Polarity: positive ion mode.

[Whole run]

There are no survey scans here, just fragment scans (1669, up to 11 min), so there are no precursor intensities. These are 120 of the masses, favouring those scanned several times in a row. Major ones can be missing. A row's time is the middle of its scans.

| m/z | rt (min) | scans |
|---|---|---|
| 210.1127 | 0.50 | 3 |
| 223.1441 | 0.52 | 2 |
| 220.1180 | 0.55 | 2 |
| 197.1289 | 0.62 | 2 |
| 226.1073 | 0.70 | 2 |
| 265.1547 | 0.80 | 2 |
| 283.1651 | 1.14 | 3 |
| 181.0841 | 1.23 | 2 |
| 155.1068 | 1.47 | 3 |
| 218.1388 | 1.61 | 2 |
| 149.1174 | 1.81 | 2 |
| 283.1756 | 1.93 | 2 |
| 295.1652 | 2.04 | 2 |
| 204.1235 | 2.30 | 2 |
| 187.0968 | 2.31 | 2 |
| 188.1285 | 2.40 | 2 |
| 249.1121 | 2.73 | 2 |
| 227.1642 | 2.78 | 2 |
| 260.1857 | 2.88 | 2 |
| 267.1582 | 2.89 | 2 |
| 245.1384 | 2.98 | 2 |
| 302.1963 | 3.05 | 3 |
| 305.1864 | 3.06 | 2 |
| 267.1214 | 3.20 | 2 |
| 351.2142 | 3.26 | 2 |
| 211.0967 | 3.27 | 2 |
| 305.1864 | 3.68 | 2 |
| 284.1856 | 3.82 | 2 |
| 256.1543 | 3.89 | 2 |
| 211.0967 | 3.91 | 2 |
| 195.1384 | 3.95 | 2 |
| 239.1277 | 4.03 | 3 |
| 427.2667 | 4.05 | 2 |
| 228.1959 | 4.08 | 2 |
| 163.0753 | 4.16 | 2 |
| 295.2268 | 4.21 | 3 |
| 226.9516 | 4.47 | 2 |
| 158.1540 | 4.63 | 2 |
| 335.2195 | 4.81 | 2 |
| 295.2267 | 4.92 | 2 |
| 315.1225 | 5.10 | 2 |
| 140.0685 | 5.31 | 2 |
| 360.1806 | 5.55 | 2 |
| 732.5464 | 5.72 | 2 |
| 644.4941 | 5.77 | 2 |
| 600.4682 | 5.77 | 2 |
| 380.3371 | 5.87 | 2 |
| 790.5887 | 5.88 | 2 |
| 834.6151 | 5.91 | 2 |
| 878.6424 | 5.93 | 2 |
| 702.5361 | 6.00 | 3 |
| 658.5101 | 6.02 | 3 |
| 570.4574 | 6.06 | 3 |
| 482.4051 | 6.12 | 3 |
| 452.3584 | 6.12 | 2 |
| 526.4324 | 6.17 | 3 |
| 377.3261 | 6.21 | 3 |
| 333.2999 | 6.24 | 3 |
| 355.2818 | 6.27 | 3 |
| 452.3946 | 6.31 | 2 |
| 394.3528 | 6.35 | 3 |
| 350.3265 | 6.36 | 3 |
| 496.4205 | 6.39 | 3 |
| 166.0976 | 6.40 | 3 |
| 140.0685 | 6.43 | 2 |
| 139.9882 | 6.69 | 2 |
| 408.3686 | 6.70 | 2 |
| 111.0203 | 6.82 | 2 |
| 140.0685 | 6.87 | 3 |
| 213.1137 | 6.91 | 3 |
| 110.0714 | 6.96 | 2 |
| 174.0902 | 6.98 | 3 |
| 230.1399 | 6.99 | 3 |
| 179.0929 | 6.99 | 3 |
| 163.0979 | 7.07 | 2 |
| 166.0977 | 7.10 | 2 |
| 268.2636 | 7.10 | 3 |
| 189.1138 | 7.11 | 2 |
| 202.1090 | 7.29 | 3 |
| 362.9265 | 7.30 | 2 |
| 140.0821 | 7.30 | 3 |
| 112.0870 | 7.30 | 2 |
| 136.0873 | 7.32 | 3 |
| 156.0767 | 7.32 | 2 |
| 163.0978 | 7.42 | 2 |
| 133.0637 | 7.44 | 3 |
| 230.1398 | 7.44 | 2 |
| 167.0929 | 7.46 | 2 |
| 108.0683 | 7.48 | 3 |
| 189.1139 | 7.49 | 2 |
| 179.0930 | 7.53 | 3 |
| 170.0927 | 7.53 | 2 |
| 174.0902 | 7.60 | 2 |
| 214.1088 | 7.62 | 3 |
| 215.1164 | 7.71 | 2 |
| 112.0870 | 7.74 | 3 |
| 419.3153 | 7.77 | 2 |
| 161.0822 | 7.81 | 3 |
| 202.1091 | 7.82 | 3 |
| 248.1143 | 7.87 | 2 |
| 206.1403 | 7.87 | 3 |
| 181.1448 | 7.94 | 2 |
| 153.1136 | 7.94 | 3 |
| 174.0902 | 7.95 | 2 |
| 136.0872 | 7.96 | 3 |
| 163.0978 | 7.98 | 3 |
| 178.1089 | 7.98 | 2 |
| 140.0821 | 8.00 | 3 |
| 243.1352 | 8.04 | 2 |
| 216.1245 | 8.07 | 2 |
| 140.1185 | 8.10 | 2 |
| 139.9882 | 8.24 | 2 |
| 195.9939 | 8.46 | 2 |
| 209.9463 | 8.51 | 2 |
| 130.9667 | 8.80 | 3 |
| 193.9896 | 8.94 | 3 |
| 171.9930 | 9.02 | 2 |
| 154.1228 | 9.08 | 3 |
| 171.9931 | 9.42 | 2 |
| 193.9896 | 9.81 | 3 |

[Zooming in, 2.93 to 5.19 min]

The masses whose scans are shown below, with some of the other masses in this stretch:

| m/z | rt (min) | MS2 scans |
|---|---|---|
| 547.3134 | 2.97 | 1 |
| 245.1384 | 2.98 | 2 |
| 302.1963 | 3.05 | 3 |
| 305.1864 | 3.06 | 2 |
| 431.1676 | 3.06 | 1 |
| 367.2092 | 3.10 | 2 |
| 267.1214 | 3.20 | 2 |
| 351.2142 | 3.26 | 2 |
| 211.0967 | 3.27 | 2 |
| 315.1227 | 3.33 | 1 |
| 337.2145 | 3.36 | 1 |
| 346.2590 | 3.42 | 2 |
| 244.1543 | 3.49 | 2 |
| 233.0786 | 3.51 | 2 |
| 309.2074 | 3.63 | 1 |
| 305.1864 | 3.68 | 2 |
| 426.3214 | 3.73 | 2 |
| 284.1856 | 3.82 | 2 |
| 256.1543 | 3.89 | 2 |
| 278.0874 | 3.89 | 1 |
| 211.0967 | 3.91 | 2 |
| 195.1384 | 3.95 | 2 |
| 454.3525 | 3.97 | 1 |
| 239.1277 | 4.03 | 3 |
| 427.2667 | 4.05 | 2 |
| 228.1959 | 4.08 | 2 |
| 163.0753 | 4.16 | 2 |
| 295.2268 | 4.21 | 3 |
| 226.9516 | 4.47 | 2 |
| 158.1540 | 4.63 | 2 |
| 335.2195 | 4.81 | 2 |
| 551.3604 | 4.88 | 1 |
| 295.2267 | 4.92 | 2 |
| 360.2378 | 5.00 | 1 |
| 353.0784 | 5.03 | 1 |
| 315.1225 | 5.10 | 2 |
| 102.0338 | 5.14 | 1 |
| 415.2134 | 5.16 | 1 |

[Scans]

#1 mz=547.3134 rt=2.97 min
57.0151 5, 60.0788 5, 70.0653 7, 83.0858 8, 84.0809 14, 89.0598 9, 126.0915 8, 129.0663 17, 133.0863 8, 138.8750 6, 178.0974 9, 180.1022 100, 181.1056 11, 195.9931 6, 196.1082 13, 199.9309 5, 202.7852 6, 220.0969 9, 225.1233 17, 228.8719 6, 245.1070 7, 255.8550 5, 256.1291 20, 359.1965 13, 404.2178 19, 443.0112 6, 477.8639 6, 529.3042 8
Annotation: Tentative formulas, best first: C28H43N4O7+, score 0.33. Fragments with one fitting formula: 133.0863 C6H13O3+, 129.0663 C5H9N2O2+, 126.0915 C7H12NO+, 89.0598 C4H9O2+, 84.0809 C5H10N+, 83.0858 C6H11+, 70.0653 C4H8N+.

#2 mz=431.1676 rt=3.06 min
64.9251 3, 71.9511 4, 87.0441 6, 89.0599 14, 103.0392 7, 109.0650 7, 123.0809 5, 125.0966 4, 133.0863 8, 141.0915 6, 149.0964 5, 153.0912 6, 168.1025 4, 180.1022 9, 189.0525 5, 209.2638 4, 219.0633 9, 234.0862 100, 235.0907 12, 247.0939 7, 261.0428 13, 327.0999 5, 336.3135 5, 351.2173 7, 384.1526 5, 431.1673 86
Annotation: Tentatively COc1cc(C(O)C(CO)Oc2c(OC)cc(CCCO)cc2OC)ccc1O (C21H28O8, [M+Na]+).
Possible structures for C21H28O8 [M+Na]+ (probability): COc1cc(C(O)C(CO)Oc2c(OC)cc(CCCO)cc2OC)ccc1O 0.61 | COc1cc(C(O)CCO)cc(Oc2c(OC)cc(CCCO)cc2OC)c1O 0.03 | none of these 0.36
Peaks: m/z 431.1673 C21H28NaO8+ (precursor) | m/z 247.0939 C12H16NaO4+ | m/z 234.0862 C11H15NaO4+• | m/z 219.0633 C10H12NaO4+ | m/z 189.0525 C9H10NaO3+ | m/z 153.0912 C9H13O2+ | m/z 149.0964 C10H13O+ | m/z 141.0915 C8H13O2+ | m/z 133.0863 C6H13O3+ | m/z 125.0966 C8H13O+ | m/z 123.0809 C8H11O+ | m/z 109.0650 C7H9O+ | m/z 103.0392 C4H7O3+ | m/z 89.0599 C4H9O2+ | m/z 87.0441 C4H7O2+

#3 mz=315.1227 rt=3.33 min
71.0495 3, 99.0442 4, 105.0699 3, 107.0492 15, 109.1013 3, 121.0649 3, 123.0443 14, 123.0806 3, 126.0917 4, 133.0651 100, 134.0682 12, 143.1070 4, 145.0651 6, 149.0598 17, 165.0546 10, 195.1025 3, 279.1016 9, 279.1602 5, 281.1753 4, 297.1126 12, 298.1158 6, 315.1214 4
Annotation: Ion C18H19O5+, likely [M+H]+ of C18H18O5; structure open.
Possible structures for C18H18O5 [M+H]+ (probability): 5-Hydroxyenterolactone, O=C1OCC(Cc2cccc(O)c2)C1Cc1cc(O)cc(O)c1 0.26 | 4'-Hydroxyenterolactone, O=C1OCC(Cc2ccc(O)c(O)c2)C1Cc1cccc(O)c1 0.10 | 4-Hydroxyenterolactone, O=C1OCC(Cc2cccc(O)c2)C1Cc1ccc(O)c(O)c1 0.08 | 6'-Hydroxyenterolactone, O=C1OCC(Cc2cc(O)ccc2O)C1Cc1cccc(O)c1 0.04 | 6-Hydroxyenterolactone, O=C1OCC(Cc2cccc(O)c2)C1Cc1cc(O)ccc1O 0.04 | none of these 0.48
Peaks: m/z 315.1214 C18H19O5+ (precursor) | m/z 297.1126 C18H17O4+ (loss of H2O) | m/z 279.1016 C18H15O3+ (loss of 2 H2O) | m/z 165.0546 C9H9O3+ | m/z 149.0598 C9H9O2+ | m/z 145.0651 C10H9O+ | m/z 133.0651 C9H9O+ | m/z 123.0443 C7H7O2+ | m/z 107.0492 C7H7O+ | m/z 99.0442 C5H7O2+

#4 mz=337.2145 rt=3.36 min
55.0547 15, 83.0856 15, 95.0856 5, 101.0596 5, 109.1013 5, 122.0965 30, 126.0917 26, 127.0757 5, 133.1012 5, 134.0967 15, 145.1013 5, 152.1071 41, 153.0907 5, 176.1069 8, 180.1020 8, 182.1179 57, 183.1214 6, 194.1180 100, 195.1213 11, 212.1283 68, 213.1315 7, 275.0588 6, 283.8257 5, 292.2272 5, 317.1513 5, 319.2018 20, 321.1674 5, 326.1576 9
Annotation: Fragments with one fitting formula: 145.1013 C11H13+, 134.0967 C9H12N+, 133.1012 C10H13+, 126.0917 C7H12NO+, 122.0965 C8H12N+, 109.1013 C8H13+, 95.0856 C7H11+, 83.0856 C6H11+, 55.0547 C4H7+.

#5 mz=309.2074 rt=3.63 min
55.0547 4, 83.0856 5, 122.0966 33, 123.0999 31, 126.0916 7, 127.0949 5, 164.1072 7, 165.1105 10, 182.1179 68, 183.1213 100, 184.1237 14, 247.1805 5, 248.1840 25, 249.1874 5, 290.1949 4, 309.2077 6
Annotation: Fragments with one fitting formula: 122.0966 C8H12N+.

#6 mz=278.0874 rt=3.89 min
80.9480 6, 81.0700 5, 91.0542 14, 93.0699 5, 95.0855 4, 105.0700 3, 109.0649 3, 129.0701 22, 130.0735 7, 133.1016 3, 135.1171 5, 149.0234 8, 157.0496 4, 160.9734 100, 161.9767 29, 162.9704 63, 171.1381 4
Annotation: Not annotated.

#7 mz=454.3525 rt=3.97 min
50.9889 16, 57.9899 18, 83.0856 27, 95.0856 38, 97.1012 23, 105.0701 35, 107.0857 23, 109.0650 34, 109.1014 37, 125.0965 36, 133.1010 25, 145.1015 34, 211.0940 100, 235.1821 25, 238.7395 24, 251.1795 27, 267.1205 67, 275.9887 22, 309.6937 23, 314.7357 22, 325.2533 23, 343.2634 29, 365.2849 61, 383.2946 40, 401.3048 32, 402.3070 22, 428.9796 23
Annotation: Tentative composition C26H48NO5+.
Possible structures for C26H44O5 [M+NH4]+ (probability): CCC1C(O)C2C(CC(O)C3(C)C(C(C)CCC(=O)O)CCC23)C2(C)CCC(O)CC12 0.20 | CCOC(=O)CCC(C)C1CCC2C3C(O)CC4CC(O)CCC4(C)C3CC(O)C12C 0.10 | CC(CC(C)C1CCC2C3C(O)C(C)C4CC(O)CCC4(C)C3CC(O)C12C)C(=O)O 0.05 | none of these 0.65
Peaks: m/z 401.3048 C26H41O3+ (loss of 2 H2O + NH3) | m/z 383.2946 C26H39O2+ | m/z 365.2849 C26H37O+ | m/z 343.2634 C23H35O2+ | m/z 325.2533 C23H33O+ | m/z 145.1015 C11H13+ | m/z 133.1010 C10H13+ | m/z 125.0965 C8H13O+ | m/z 109.1014 C8H13+ | m/z 109.0650 C7H9O+ | m/z 107.0857 C8H11+ | m/z 105.0701 C8H9+ | m/z 97.1012 C7H13+ | m/z 95.0856 C7H11+ | m/z 83.0856 C6H11+

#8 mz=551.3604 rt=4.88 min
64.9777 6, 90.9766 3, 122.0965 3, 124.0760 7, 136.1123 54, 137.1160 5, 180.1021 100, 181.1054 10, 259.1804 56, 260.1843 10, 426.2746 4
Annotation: Fragments with one fitting formula: 136.1123 C9H14N+, 124.0760 C7H10NO+.

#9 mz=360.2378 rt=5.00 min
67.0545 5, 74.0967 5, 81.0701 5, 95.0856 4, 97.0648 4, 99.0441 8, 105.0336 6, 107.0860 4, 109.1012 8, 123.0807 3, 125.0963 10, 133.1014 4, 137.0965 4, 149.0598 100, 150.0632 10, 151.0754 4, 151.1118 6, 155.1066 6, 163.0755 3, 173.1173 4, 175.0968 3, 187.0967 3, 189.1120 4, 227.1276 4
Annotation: Tentative composition C18H34NO6+.
Peaks: m/z 173.1173 C9H17O3+ | m/z 155.1066 C9H15O2+ | m/z 151.1118 C10H15O+ | m/z 149.0598 C9H9O2+ | m/z 125.0963 C8H13O+ | m/z 109.1012 C8H13+ | m/z 105.0336 C7H5O+ | m/z 99.0441 C5H7O2+ | m/z 97.0648 C6H9O+ | m/z 81.0701 C6H9+ | m/z 67.0545 C5H7+

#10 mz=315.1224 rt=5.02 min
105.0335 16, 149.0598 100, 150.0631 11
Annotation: [M+H]+ of C18H18O5, probably Diethylene glycol dibenzoate, O=C(OCCOCCOC(=O)c1ccccc1)c1ccccc1.
Possible structures for C18H18O5 [M+H]+ (probability): Diethylene glycol dibenzoate, O=C(OCCOCCOC(=O)c1ccccc1)c1ccccc1 0.84 | none of these 0.16
Peaks: m/z 149.0598 C9H9O2+ | m/z 105.0335 C7H5O+ benzoyl

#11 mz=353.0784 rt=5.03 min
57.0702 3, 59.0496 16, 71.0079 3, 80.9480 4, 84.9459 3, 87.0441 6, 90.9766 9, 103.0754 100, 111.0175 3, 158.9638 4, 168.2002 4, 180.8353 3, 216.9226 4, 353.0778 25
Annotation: Appears at about the same time as scan 10, and together they fit one molecule, C18H18O5, as [M+H]+ there and [M+K]+ here. [M+K]+ of C18H18O5, probably Diethylene glycol dibenzoate, O=C(OCCOCCOC(=O)c1ccccc1)c1ccccc1. Another ion of the same compound would help confirm this.
Peaks: m/z 353.0778 C18H18KO5+ (precursor) | m/z 103.0754 C5H11O2+ | m/z 87.0441 C4H7O2+ | m/z 59.0496 C3H7O+

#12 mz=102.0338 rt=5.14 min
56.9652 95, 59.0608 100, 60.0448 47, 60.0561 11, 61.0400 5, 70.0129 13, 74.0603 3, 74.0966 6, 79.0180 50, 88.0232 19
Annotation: Unknown.

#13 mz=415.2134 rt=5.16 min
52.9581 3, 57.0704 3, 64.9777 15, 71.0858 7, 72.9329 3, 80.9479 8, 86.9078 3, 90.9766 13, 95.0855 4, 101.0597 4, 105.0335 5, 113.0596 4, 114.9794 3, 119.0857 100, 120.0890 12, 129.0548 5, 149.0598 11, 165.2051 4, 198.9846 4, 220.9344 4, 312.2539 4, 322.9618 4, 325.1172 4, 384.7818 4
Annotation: Tentative formulas, best first: C25H27N4O2+, score 0.09. Fragments with one fitting formula: 119.0857 C9H11+, 71.0858 C5H11+.

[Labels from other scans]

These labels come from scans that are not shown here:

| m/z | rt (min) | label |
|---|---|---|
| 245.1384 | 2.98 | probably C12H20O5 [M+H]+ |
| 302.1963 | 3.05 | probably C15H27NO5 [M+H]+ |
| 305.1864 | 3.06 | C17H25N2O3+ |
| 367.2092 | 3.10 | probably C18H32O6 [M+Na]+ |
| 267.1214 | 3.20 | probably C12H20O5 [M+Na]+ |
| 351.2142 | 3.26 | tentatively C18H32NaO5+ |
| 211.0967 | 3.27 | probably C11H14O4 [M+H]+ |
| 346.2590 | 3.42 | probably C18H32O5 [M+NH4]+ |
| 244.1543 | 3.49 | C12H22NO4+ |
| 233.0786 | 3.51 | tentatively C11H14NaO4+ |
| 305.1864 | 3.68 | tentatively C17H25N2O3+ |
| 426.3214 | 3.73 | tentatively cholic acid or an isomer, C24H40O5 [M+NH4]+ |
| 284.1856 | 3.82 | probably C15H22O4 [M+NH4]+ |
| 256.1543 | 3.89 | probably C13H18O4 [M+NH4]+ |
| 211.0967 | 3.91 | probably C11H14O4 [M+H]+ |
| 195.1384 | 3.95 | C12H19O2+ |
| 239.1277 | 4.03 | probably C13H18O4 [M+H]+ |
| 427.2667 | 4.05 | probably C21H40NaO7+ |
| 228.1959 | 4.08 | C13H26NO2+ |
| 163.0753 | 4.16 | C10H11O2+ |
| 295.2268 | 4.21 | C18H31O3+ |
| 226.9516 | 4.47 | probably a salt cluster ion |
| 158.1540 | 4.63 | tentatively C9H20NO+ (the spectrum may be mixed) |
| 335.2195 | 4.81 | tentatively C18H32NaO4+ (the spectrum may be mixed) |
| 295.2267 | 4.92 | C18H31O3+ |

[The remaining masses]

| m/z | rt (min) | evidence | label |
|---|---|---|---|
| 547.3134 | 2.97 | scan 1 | unassigned |
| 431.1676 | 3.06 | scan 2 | tentatively COc1cc(C(O)C(CO)Oc2c(OC)cc(CCCO)cc2OC)ccc1O, C21H28O8 [M+Na]+ |
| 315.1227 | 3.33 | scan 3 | probably C18H18O5 [M+H]+ |
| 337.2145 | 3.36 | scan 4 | unassigned |
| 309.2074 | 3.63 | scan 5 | unassigned |
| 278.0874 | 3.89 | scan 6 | unassigned |
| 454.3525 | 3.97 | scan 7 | tentatively C26H48NO5+ |
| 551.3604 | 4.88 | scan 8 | unassigned |
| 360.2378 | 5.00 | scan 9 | tentatively C18H34NO6+ |
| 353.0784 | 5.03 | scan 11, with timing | probably [M+K]+ of the molecule that gives 315.1225 (likely Diethylene glycol dibenzoate), usually a lab contaminant |
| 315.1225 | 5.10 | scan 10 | likely Diethylene glycol dibenzoate, C18H18O5 [M+H]+, usually a lab contaminant |
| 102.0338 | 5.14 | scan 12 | unassigned |
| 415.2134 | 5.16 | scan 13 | unassigned |

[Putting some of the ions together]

- At 5.10 min, 2 masses probably come from one molecule, likely Diethylene glycol dibenzoate (C18H18O5), usually a lab contaminant: 315.1225 [M+H]+ and 353.0784 [M+K]+.